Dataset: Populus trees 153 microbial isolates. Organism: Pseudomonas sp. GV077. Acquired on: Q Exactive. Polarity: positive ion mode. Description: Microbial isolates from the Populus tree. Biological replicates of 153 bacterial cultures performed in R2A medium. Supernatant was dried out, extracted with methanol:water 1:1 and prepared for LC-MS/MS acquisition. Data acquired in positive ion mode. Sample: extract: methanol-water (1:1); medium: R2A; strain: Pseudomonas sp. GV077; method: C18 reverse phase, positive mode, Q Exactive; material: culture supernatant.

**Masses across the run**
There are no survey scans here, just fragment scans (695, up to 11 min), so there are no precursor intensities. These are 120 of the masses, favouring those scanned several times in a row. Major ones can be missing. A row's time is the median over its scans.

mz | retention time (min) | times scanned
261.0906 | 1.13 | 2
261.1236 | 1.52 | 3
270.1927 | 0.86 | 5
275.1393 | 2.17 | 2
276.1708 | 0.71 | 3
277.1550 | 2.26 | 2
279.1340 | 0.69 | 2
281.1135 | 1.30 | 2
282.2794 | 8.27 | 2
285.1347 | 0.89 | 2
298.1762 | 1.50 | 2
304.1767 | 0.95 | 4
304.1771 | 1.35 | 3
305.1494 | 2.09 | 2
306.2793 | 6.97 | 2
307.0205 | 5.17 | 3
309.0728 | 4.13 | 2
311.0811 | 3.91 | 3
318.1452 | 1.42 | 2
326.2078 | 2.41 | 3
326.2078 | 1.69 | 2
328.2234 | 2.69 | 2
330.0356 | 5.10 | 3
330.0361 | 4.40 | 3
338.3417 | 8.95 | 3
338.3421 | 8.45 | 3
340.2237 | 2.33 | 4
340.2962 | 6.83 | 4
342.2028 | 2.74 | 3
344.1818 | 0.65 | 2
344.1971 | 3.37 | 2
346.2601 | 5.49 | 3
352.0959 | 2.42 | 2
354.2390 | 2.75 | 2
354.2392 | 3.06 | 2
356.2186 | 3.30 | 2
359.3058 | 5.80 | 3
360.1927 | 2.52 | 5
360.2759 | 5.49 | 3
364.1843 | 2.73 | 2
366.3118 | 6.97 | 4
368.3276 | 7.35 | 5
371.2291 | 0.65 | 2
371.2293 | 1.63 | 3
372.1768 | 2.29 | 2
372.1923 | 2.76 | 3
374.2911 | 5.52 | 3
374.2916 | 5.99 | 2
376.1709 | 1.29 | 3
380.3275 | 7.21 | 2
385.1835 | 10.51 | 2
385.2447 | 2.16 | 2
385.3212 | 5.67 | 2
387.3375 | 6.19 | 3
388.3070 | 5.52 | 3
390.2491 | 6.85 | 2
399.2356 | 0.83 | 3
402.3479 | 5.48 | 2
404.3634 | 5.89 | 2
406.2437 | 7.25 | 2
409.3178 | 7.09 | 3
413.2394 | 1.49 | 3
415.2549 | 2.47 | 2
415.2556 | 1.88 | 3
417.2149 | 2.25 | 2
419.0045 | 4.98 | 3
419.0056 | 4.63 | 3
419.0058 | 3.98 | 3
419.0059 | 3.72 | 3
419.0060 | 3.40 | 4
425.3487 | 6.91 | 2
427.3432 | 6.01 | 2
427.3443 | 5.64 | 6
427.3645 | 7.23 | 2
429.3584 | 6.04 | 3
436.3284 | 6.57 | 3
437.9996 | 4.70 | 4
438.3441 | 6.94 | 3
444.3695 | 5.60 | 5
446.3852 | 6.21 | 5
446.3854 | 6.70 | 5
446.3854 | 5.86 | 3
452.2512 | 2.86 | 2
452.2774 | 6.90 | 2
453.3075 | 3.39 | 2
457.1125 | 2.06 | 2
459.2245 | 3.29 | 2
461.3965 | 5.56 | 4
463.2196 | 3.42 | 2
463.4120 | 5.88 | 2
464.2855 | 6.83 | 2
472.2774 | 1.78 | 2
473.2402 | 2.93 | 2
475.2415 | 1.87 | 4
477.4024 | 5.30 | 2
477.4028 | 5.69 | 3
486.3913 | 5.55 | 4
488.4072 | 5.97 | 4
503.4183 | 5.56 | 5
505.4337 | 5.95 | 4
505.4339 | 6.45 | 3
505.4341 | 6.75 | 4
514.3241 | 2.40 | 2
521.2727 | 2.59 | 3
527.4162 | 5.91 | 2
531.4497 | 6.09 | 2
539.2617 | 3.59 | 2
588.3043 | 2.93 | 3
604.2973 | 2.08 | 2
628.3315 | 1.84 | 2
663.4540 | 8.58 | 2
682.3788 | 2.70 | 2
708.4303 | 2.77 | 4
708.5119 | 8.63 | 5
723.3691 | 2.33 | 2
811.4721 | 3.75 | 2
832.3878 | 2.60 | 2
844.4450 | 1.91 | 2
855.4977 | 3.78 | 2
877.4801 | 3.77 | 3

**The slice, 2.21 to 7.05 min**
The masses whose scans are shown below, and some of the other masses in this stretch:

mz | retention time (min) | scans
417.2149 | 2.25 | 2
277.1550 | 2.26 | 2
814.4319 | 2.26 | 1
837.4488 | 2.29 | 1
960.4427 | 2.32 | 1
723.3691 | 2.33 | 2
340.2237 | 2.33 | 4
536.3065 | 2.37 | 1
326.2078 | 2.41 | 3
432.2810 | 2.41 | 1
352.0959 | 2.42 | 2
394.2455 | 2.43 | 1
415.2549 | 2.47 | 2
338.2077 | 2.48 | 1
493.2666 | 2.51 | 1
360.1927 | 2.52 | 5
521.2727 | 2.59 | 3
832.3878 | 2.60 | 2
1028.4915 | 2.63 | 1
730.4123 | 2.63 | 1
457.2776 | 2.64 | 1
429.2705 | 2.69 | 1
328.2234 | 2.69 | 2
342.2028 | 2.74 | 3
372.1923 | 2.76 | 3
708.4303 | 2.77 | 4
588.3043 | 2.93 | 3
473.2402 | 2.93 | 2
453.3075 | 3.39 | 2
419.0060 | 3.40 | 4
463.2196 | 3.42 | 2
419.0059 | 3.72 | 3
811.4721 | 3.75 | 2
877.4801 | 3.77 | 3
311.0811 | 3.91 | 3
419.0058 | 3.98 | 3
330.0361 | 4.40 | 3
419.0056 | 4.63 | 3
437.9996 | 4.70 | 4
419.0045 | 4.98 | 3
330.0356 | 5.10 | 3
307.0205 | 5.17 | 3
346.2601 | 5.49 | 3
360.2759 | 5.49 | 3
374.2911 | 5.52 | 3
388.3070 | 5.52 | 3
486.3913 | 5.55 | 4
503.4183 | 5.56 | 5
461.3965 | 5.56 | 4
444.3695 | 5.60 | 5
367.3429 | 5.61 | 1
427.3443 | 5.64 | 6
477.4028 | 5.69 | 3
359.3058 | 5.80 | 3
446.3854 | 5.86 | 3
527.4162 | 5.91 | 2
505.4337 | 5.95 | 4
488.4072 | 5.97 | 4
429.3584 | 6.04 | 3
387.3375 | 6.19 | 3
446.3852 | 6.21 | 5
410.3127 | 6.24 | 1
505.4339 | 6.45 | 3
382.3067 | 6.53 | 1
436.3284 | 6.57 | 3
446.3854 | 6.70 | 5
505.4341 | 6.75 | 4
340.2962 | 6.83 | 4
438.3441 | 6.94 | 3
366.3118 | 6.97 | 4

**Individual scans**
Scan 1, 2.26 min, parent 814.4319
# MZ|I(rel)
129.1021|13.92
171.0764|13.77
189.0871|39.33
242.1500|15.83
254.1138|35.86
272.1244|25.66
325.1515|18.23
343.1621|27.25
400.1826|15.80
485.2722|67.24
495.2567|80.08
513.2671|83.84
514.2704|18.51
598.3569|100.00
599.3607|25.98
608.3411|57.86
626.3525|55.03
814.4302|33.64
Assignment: Fragments with one fitting formula: 171.0764 C7H11N2O3+, 129.1021 C6H13N2O+.

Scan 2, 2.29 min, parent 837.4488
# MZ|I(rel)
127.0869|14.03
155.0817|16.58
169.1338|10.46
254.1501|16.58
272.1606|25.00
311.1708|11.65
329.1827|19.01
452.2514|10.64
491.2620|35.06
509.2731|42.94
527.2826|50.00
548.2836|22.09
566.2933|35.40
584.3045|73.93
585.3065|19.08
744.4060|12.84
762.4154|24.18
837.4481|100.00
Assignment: Tentative composition C42H61N8O10+. Another ion of the same compound would help confirm this.
Peak formulas, by exact mass: m/z 837.4481 C42H61N8O10+ precursor; m/z 584.3045 C25H42N7O9+; m/z 566.2933 C25H40N7O8+; m/z 548.2836 C25H38N7O7+; m/z 527.2826 C23H39N6O8+; m/z 452.2514 C21H34N5O6+; m/z 272.1606 C12H22N3O4+; m/z 254.1501 C12H20N3O3+; m/z 169.1338 C9H17N2O+; m/z 155.0817 C7H11N2O2+; m/z 127.0869 C6H11N2O+

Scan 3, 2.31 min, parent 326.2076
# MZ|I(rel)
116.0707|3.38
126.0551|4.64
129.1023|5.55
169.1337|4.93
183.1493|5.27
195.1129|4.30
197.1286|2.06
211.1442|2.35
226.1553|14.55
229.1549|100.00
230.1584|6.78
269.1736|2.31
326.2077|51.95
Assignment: Likely formula C16H27N3O4 ([M+H]+, ion C16H28N3O4+). Class: Polypeptides.
Peak formulas, by exact mass: m/z 326.2077 C16H28N3O4+ precursor; m/z 229.1549 C11H21N2O3+ loss of C5H7NO; m/z 226.1553 C11H20N3O2+; m/z 195.1129 C10H15N2O2+; m/z 183.1493 C10H19N2O+; m/z 169.1337 C9H17N2O+; m/z 129.1023 C6H13N2O+; m/z 126.0551 C6H8NO2+
Structure candidates for C16H27N3O4 [M+H]+, most likely first: Pro-Ile-Pro, CCC(C)C(NC(=O)C1CCCN1)C(=O)N1CCCC1C(=O)O 20%; Pro-Pro-Ile, CCC(C)C(NC(=O)C1CCCN1C(=O)C1CCCN1)C(=O)O 11%; Pro-Leu-Pro, CC(C)CC(NC(=O)C1CCCN1)C(=O)N1CCCC1C(=O)O 8%; Pro-Pro-Leu, CC(C)CC(NC(=O)C1CCCN1C(=O)C1CCCN1)C(=O)O 5%; other 56%

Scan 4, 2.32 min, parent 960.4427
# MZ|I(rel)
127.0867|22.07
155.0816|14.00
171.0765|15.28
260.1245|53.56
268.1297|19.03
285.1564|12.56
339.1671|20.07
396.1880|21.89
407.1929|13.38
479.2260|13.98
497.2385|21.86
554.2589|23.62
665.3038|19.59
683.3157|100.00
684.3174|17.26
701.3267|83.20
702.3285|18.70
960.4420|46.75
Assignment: Fragments with one fitting formula: 171.0765 C7H11N2O3+, 155.0816 C7H11N2O2+, 127.0867 C6H11N2O+.

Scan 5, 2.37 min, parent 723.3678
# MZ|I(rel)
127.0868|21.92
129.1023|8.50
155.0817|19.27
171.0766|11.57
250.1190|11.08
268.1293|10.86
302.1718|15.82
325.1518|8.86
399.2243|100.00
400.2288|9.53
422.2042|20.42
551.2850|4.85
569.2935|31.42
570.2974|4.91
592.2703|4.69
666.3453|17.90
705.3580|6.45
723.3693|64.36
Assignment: Fragments with one fitting formula: 171.0766 C7H11N2O3+, 155.0817 C7H11N2O2+, 129.1023 C6H13N2O+, 127.0868 C6H11N2O+. Ranked ion formulas (unconfirmed): C32H51N8O11+, score 0.18.

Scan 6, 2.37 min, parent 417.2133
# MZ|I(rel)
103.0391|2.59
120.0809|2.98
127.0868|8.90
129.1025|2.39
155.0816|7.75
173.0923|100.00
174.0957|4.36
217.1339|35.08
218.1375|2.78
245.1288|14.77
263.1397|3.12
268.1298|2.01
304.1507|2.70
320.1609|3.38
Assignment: Tentatively O=C(O)CNC(=O)C1CCCN1C(=O)C(Cc1ccccc1)NC(=O)C1CCCN1 or a related isomer (C21H28N4O5, [M+H]+).
Peak formulas, by exact mass: m/z 245.1288 C14H17N2O2+; m/z 217.1339 C13H17N2O+; m/z 173.0923 C7H13N2O3+; m/z 155.0816 C7H11N2O2+; m/z 127.0868 C6H11N2O+

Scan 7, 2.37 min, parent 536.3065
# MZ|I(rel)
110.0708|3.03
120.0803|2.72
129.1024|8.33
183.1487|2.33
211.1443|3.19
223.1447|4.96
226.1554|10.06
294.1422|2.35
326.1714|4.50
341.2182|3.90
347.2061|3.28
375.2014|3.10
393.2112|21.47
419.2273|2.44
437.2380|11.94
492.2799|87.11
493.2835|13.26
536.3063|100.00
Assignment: Tentative composition C24H43N5NaO7+.
Peak formulas, by exact mass: m/z 536.3063 C24H43N5NaO7+ precursor; m/z 492.2799 C22H39N5NaO6+ loss of C2H4O; m/z 437.2380 C19H34N4NaO6+ loss of C5H9NO; m/z 393.2112 C17H30N4NaO5+; m/z 341.2182 C16H29N4O4+; m/z 326.1714 C15H24N3O5+; m/z 226.1554 C11H20N3O2+; m/z 223.1447 C12H19N2O2+; m/z 129.1024 C6H13N2O+

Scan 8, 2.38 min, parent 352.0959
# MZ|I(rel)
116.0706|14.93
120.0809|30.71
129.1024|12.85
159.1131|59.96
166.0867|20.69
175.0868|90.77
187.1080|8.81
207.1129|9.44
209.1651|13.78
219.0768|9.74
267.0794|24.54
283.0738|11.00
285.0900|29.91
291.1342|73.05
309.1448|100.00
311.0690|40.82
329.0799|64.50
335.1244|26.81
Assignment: Fragments with one fitting formula: 166.0867 C9H12NO2+, 129.1024 C6H13N2O+, 120.0809 C8H10N+, 116.0706 C5H10NO2+.

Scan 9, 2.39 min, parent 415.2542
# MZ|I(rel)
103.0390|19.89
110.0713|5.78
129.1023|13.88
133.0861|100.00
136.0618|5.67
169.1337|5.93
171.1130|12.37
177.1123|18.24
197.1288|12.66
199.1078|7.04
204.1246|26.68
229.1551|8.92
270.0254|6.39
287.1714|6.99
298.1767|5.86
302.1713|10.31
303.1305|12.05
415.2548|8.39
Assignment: Likely formula C19H34N4O6 ([M+H]+, ion C19H35N4O6+). This scan alone may not settle the call.
Peak formulas, by exact mass: m/z 415.2548 C19H35N4O6+ precursor; m/z 303.1305 C11H19N4O6+; m/z 302.1713 C13H24N3O5+; m/z 298.1767 C14H24N3O4+; m/z 287.1714 C12H23N4O4+; m/z 229.1551 C11H21N2O3+; m/z 199.1078 C9H15N2O3+; m/z 197.1288 C10H17N2O2+; m/z 177.1123 C8H17O4+; m/z 171.1130 C8H15N2O2+; m/z 169.1337 C9H17N2O+; m/z 133.0861 C6H13O3+; m/z 129.1023 C6H13N2O+; m/z 110.0713 C5H8N3+; m/z 103.0390 C4H7O3+
Structure candidates for C19H34N4O6 [M+H]+, most likely first: CC(C)C(NC(=O)C(NC(=O)C1CCCN1C(=O)C(N)C(C)O)C(C)C)C(=O)O (in silico) 13%; other 87%

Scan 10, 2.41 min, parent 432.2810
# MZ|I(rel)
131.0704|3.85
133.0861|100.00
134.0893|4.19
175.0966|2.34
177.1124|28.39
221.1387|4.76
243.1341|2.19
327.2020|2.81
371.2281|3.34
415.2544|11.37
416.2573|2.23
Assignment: Appears at about the same time as scan 9, and the two masses fit one molecule, C19H34N4O6, as [M+H]+ there and [M+NH4]+ here. From this scan alone: Best structure, with high confidence: Nonaethylene glycol, OCCOCCOCCOCCOCCOCCOCCOCCOCCO (C18H38O10, [M+NH4]+). Class: Organooxygen compounds.
Peak formulas, by exact mass: m/z 415.2544 C18H39O10+ loss of NH3; m/z 221.1387 C10H21O5+ (piece *CCOCCOCCOCCOCCO); m/z 177.1124 C8H17O4+ (piece *CCOCCOCCOCCO); m/z 133.0861 C6H13O3+ (piece *CCOCCOCCO)
Structure candidates for C18H38O10 [M+NH4]+, most likely first: Nonaethylene glycol, OCCOCCOCCOCCOCCOCCOCCOCCOCCO 92%; other 8%

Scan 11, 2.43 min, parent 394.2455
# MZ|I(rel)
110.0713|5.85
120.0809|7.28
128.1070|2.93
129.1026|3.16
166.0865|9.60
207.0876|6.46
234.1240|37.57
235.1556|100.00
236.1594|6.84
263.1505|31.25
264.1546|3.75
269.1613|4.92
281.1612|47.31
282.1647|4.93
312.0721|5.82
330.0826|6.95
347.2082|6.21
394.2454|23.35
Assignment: Ranked ion formulas (unconfirmed): C19H32N5O4+, score 0.83. If right, neutral C19H31N5O4, [M+H]+. Assuming C19H32N5O4+: assigned product ions: 347.2082 C18H27N4O3+, 281.1612 C13H21N4O3+, 269.1613 C12H21N4O3+, 263.1505 C13H19N4O2+, 235.1556 C12H19N4O+, 234.1240 C12H16N3O2+, 207.0876 C9H11N4O2+, 166.0865 C9H12NO2+, 120.0809 C8H10N+, 110.0713 C5H8N3+.

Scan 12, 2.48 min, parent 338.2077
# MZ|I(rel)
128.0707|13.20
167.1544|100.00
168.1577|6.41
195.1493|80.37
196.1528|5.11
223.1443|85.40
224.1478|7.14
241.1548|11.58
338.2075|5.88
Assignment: Likely formula C17H27N3O4 ([M+H]+, ion C17H28N3O4+). Class: Carboxylic acids and derivatives.
Peak formulas, by exact mass: m/z 338.2075 C17H28N3O4+ precursor; m/z 241.1548 C12H21N2O3+ loss of C5H7NO; m/z 223.1443 C12H19N2O2+; m/z 195.1493 C11H19N2O+; m/z 167.1544 C10H19N2+; m/z 128.0707 C6H10NO2+

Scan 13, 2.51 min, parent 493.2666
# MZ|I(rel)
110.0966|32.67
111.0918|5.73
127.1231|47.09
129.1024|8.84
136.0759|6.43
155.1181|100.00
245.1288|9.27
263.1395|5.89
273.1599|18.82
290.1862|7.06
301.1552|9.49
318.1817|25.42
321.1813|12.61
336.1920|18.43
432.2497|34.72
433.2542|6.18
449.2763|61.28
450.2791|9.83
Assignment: Neutral losses: CO2 to 449.2763. Fragments with one fitting formula: 155.1181 C8H15N2O+, 136.0759 C8H10NO+, 129.1024 C6H13N2O+, 127.1231 C7H15N2+, 111.0918 C6H11N2+, 110.0966 C7H12N+. Ranked ion formulas (unconfirmed): C24H37N4O7+, score 0.13.

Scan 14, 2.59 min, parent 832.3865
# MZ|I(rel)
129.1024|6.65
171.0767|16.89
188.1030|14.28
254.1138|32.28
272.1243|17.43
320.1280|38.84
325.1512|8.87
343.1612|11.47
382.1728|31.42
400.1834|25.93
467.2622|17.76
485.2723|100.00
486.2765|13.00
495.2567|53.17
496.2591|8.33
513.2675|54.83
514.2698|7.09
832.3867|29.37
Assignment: Fragments with one fitting formula: 171.0767 C7H11N2O3+, 129.1024 C6H13N2O+.

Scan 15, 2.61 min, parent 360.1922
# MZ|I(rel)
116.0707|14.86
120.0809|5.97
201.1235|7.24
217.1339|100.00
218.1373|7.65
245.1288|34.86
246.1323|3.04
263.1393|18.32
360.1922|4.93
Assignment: [M+H]+ of C19H25N3O4; probably Pro-Phe-Pro, O=C(NC(Cc1ccccc1)C(=O)N1CCCC1C(=O)O)C1CCCN1 or a near isomer. Class: Polypeptides.
Peak formulas, by exact mass: m/z 360.1922 C19H26N3O4+ precursor; m/z 263.1393 C14H19N2O3+ loss of C5H7NO; m/z 245.1288 C14H17N2O2+; m/z 217.1339 C13H17N2O+; m/z 201.1235 C9H17N2O3+; m/z 120.0809 C8H10N+; m/z 116.0707 C5H10NO2+

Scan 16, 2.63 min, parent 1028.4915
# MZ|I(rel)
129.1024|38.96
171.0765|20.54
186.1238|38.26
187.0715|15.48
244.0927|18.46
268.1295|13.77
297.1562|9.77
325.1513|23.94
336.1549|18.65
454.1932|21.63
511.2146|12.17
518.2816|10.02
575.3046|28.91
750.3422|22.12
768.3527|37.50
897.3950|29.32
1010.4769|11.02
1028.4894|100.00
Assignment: Fragments with one fitting formula: 171.0765 C7H11N2O3+, 129.1024 C6H13N2O+.

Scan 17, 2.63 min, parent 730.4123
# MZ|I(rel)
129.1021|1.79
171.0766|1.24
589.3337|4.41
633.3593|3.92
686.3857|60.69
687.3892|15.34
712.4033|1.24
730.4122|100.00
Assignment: [M+Na]+ of C34H57N7O9; probably CC(C)C(NC(=O)C(NC(=O)C1CCCN1C(=O)C(N)C(C)O)C(C)C)C(=O)NC(C(=O)N1CCCC1C(=O)N1CCCC1C(=O)O)C(C)C or a near isomer. Class: Polypeptides. Another ion of the same compound would help confirm this.

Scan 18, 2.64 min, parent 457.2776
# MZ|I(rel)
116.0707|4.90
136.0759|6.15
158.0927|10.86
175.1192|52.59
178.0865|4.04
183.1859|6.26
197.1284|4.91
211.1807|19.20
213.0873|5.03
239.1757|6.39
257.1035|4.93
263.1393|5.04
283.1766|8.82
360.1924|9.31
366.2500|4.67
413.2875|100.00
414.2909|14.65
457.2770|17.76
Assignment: Neutral losses: CO2 to 413.2875. Fragments with one fitting formula: 158.0927 C6H12N3O2+, 136.0759 C8H10NO+. Ranked ion formulas (unconfirmed): C20H37N6O6+, score 0.27.

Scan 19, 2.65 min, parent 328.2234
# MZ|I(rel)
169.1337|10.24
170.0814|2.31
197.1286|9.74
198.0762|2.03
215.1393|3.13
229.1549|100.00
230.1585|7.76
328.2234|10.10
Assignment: Tentatively Diprotin B, CC(C)CC(NC(=O)C1CCCN1C(=O)C(N)C(C)C)C(=O)O or a related isomer (C16H29N3O4, [M+H]+). Class: Carboxylic acids and derivatives.
Peak formulas, by exact mass: m/z 328.2234 C16H30N3O4+ precursor; m/z 229.1549 C11H21N2O3+ loss of C5H9NO; m/z 197.1286 C10H17N2O2+; m/z 169.1337 C9H17N2O+
Structure candidates for C16H29N3O4 [M+H]+, most likely first: Diprotin B, CC(C)CC(NC(=O)C1CCCN1C(=O)C(N)C(C)C)C(=O)O 31%; CCC(C)C(NC(=O)C1CCCN1C(=O)C(N)C(C)C)C(=O)O 31%; other 38%

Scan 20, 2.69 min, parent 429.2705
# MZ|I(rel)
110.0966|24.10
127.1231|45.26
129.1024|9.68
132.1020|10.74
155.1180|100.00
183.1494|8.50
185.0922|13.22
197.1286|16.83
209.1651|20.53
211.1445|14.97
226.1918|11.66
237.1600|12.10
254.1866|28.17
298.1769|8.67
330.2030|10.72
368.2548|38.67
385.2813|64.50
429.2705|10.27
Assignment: Tentative composition C20H37N4O6+.
Peak formulas, by exact mass: m/z 429.2705 C20H37N4O6+ precursor; m/z 385.2813 C19H37N4O4+ loss of CO2; m/z 368.2548 C19H34N3O4+ loss of CH3NO2; m/z 330.2030 C15H28N3O5+ loss of C5H9NO; m/z 298.1769 C14H24N3O4+; m/z 254.1866 C13H24N3O2+; m/z 237.1600 C13H21N2O2+; m/z 226.1918 C12H24N3O+; m/z 211.1445 C11H19N2O2+; m/z 209.1651 C12H21N2O+; m/z 197.1286 C10H17N2O2+; m/z 185.0922 C8H13N2O3+; m/z 183.1494 C10H19N2O+; m/z 155.1180 C8H15N2O+; m/z 132.1020 C6H14NO2+; m/z 129.1024 C6H13N2O+; m/z 127.1231 C7H15N2+; m/z 110.0966 C7H12N+

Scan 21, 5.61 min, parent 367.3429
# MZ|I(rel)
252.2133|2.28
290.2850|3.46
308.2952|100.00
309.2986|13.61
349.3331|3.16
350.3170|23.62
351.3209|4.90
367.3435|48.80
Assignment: Likely formula C21H42N4O ([M+H]+, ion C21H43N4O+).
Peak formulas, by exact mass: m/z 367.3435 C21H43N4O+ precursor; m/z 350.3170 C21H40N3O+ loss of NH3; m/z 308.2952 C20H38NO+ loss of CH5N3
Structure candidates for C21H42N4O [M+H]+, most likely first: N-[2-(diaminomethylideneamino)ethyl]octadec-9-enamide, CCCCCCCCC=CCCCCCCCC(=O)NCCN=C(N)N 17%; CCCCCCC=CCCCCCCCCNC(=O)CCCN=C(N)N (in silico) 3%; other 80%

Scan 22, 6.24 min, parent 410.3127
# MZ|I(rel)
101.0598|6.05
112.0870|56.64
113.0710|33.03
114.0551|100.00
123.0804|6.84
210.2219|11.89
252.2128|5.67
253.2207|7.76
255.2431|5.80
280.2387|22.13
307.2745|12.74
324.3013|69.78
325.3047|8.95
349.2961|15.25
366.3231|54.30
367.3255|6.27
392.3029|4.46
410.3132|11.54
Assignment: Best formula C21H39N5O3 as [M+H]+; not identified further.
Peak formulas, by exact mass: m/z 410.3132 C21H40N5O3+ precursor; m/z 392.3029 C21H38N5O2+ loss of H2O; m/z 366.3231 C20H40N5O+ loss of CO2; m/z 349.2961 C20H37N4O+ loss of CH3NO2; m/z 324.3013 C19H38N3O+ loss of C2H2N2O2; m/z 307.2745 C19H35N2O+; m/z 280.2387 C16H30N3O+; m/z 255.2431 C15H31N2O+; m/z 210.2219 C14H28N+; m/z 123.0804 C8H11O+; m/z 114.0551 C5H8NO2+; m/z 113.0710 C5H9N2O+; m/z 112.0870 C5H10N3+; m/z 101.0598 C5H9O2+

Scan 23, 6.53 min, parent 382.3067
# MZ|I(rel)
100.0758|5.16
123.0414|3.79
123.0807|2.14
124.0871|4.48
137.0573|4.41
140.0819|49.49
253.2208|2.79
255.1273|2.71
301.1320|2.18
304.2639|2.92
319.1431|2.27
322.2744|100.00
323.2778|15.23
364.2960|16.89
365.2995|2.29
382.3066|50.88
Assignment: Composition C21H40N3O3+; not identified further.
Peak formulas, by exact mass: m/z 382.3066 C21H40N3O3+ precursor; m/z 364.2960 C21H38N3O2+ loss of H2O; m/z 322.2744 C20H36NO2+ loss of CH4N2O; m/z 140.0819 C6H10N3O+; m/z 124.0871 C6H10N3+; m/z 100.0758 C5H10NO+

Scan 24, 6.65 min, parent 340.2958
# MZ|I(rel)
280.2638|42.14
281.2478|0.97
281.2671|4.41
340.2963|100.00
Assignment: Likely formula C19H37N3O2 ([M+H]+, ion C19H38N3O2+).
Peak formulas, by exact mass: m/z 340.2963 C19H38N3O2+ precursor; m/z 280.2638 C18H34NO+ loss of CH4N2O
Structure candidates for C19H37N3O2 [M+H]+, most likely first: CCCCCCCCCCCCCCC(=CC(=O)O)CN=C(N)N (in silico) 8%; 18-(diaminomethylideneamino)octadec-9-enoic acid, NC(N)=NCCCCCCCCC=CCCCCCCCC(=O)O 6%; other 86%

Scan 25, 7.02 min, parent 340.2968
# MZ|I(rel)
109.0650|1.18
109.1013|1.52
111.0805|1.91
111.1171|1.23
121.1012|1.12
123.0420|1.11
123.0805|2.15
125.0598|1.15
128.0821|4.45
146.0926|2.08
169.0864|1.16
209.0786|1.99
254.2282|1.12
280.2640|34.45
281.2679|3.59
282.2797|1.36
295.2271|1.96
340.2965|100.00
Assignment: Tentative composition C19H38N3O2+. This scan alone may not settle the call.
Peak formulas, by exact mass: m/z 340.2965 C19H38N3O2+ precursor; m/z 280.2640 C18H34NO+ loss of CH4N2O; m/z 146.0926 C5H12N3O2+; m/z 128.0821 C5H10N3O+; m/z 123.0805 C8H11O+; m/z 111.0805 C7H11O+; m/z 109.1013 C8H13+

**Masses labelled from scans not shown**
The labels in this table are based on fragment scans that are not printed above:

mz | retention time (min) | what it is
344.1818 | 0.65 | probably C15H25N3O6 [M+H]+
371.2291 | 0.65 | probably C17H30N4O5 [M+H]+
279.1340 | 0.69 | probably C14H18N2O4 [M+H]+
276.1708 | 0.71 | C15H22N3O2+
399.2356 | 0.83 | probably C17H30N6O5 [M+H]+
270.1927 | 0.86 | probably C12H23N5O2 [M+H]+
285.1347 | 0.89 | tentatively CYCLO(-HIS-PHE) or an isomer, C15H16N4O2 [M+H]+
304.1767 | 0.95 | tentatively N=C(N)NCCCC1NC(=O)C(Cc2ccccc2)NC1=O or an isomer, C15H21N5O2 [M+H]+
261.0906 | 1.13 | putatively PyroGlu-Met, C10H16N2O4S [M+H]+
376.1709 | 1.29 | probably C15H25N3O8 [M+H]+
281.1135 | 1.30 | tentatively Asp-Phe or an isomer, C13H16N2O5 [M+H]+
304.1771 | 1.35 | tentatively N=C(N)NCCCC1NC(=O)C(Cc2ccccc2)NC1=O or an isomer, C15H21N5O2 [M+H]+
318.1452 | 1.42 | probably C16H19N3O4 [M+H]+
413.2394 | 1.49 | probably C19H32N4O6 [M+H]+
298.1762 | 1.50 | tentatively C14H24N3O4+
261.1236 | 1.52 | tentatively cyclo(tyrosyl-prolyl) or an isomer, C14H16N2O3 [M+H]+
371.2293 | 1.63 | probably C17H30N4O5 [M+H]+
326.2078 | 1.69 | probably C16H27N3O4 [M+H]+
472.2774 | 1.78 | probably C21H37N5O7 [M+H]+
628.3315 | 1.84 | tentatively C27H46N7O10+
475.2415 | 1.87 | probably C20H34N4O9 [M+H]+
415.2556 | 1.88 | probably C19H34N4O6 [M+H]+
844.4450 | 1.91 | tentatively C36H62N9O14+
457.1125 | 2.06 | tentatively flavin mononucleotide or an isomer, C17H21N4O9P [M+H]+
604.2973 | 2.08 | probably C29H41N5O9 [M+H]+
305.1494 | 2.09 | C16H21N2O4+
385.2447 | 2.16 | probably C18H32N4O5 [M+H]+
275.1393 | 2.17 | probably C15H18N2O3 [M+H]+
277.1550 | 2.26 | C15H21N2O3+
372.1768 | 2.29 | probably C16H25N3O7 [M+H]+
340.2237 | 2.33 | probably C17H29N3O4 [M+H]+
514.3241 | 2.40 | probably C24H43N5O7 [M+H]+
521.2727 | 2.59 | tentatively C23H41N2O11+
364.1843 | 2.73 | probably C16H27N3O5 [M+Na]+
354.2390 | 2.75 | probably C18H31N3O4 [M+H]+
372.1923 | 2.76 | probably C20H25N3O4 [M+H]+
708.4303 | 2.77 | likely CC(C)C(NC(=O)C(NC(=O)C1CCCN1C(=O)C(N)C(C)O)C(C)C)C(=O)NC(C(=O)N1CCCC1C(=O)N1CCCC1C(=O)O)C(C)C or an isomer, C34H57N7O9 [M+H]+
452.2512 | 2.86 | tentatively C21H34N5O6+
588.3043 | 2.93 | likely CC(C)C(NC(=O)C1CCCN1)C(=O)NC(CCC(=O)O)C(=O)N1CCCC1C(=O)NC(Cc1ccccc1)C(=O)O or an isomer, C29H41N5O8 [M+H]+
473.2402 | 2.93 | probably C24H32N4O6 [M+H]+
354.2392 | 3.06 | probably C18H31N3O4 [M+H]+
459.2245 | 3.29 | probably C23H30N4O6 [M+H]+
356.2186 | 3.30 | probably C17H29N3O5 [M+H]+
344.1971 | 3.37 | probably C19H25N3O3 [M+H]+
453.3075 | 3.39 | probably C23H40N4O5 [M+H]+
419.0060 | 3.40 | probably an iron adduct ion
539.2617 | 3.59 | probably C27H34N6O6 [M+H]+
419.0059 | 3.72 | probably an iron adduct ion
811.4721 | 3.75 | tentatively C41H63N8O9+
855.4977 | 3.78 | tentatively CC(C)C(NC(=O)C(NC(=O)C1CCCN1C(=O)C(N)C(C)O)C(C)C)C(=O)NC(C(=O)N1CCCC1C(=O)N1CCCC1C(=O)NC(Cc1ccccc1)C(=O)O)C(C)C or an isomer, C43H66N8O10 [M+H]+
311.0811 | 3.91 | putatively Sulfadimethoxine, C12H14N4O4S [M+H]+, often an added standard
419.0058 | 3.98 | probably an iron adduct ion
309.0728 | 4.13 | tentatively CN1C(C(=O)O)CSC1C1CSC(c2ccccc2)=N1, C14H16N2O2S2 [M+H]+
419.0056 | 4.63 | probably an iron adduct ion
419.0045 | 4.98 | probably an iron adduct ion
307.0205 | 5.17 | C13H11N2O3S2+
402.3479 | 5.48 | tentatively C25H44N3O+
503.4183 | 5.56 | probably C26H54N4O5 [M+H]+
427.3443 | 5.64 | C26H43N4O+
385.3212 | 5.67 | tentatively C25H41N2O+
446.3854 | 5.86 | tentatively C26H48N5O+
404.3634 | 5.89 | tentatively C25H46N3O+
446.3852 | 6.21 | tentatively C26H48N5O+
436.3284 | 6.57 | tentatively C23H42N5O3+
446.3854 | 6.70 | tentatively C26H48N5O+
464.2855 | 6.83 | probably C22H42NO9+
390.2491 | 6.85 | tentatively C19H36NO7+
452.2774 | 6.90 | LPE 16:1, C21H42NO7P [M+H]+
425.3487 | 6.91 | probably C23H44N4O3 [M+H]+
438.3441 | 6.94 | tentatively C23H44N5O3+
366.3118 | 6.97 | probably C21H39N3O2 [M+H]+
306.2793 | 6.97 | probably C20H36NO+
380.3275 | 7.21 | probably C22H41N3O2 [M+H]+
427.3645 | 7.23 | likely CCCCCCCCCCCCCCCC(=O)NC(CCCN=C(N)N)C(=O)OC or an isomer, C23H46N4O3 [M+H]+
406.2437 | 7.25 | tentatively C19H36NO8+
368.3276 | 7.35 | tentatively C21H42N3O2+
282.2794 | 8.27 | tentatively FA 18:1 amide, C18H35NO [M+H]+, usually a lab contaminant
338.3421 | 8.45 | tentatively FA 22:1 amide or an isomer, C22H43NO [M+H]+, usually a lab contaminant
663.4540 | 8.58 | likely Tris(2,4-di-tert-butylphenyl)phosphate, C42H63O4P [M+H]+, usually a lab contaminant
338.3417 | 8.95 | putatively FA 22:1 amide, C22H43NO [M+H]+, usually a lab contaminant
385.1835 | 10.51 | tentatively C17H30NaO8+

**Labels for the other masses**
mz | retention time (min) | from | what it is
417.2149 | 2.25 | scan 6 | tentatively O=C(O)CNC(=O)C1CCCN1C(=O)C(Cc1ccccc1)NC(=O)C1CCCN1 or an isomer, C21H28N4O5 [M+H]+
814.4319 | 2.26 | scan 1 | unknown
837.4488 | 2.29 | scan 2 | tentatively C42H61N8O10+
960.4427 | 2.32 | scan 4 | unknown
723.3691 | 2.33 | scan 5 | unknown
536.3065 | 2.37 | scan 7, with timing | probably [M+Na]+ of the molecule that gives 514.3241 (C24H43N5O7)
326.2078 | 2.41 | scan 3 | probably C16H27N3O4 [M+H]+
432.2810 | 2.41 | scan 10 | Nonaethylene glycol, C18H38O10 [M+NH4]+, usually a lab contaminant
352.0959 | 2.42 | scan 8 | unknown
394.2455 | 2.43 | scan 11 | unknown
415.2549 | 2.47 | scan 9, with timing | probably C19H34N4O6 [M+H]+, though it may just be [M+H]+ of the molecule that gives 432.2810 (Nonaethylene glycol), usually a lab contaminant
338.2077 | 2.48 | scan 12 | probably C17H27N3O4 [M+H]+
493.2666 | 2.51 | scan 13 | unknown
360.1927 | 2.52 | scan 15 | likely Pro-Phe-Pro or an isomer, C19H25N3O4 [M+H]+
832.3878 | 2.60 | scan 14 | unknown
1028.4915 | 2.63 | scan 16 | unknown
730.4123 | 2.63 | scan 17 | likely CC(C)C(NC(=O)C(NC(=O)C1CCCN1C(=O)C(N)C(C)O)C(C)C)C(=O)NC(C(=O)N1CCCC1C(=O)N1CCCC1C(=O)O)C(C)C or an isomer, C34H57N7O9 [M+Na]+
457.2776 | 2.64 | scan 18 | unknown
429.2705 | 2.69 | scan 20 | tentatively C20H37N4O6+
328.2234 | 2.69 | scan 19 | tentatively Diprotin B or an isomer, C16H29N3O4 [M+H]+
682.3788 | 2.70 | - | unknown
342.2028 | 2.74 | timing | probably [M+H]+ of the molecule that gives 364.1843 (C16H27N3O5)
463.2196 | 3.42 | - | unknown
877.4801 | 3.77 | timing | probably [M+Na]+ of the molecule that gives 855.4977 (C43H66N8O10)
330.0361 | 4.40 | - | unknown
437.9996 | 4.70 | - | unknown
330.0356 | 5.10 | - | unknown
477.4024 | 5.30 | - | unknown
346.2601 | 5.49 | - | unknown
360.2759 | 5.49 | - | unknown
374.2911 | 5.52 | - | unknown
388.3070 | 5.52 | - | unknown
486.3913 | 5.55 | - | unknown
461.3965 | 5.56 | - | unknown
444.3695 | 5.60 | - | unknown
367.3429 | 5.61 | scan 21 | probably C21H42N4O [M+H]+
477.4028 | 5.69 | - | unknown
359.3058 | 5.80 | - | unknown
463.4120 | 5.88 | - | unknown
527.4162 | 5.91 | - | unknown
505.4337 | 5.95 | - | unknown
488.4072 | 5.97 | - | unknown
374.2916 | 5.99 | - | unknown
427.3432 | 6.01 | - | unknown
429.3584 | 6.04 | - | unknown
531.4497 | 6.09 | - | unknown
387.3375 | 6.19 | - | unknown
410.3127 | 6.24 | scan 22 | probably C21H39N5O3 [M+H]+
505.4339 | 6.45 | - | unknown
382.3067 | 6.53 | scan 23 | C21H40N3O3+
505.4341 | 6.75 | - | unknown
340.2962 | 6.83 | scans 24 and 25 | probably C19H37N3O2 [M+H]+
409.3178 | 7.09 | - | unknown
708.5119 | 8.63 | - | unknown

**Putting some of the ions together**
- At 2.40 min, 2 masses probably come from one molecule, C24H43N5O7: 514.3241 [M+H]+ and 536.3065 [M+Na]+.
- At 2.73 min, 2 masses probably come from one molecule, C16H27N3O5: 364.1843 [M+Na]+ and 342.2028 [M+H]+.
- At 3.78 min, 2 masses probably come from one molecule, tentatively CC(C)C(NC(=O)C(NC(=O)C1CCCN1C(=O)C(N)C(C)O)C(C)C)C(=O)NC(C(=O)N1CCCC1C(=O)N1CCCC1C(=O)NC(Cc1ccccc1)C(=O)O)C(C)C or an isomer (C43H66N8O10): 855.4977 [M+H]+ and 877.4801 [M+Na]+.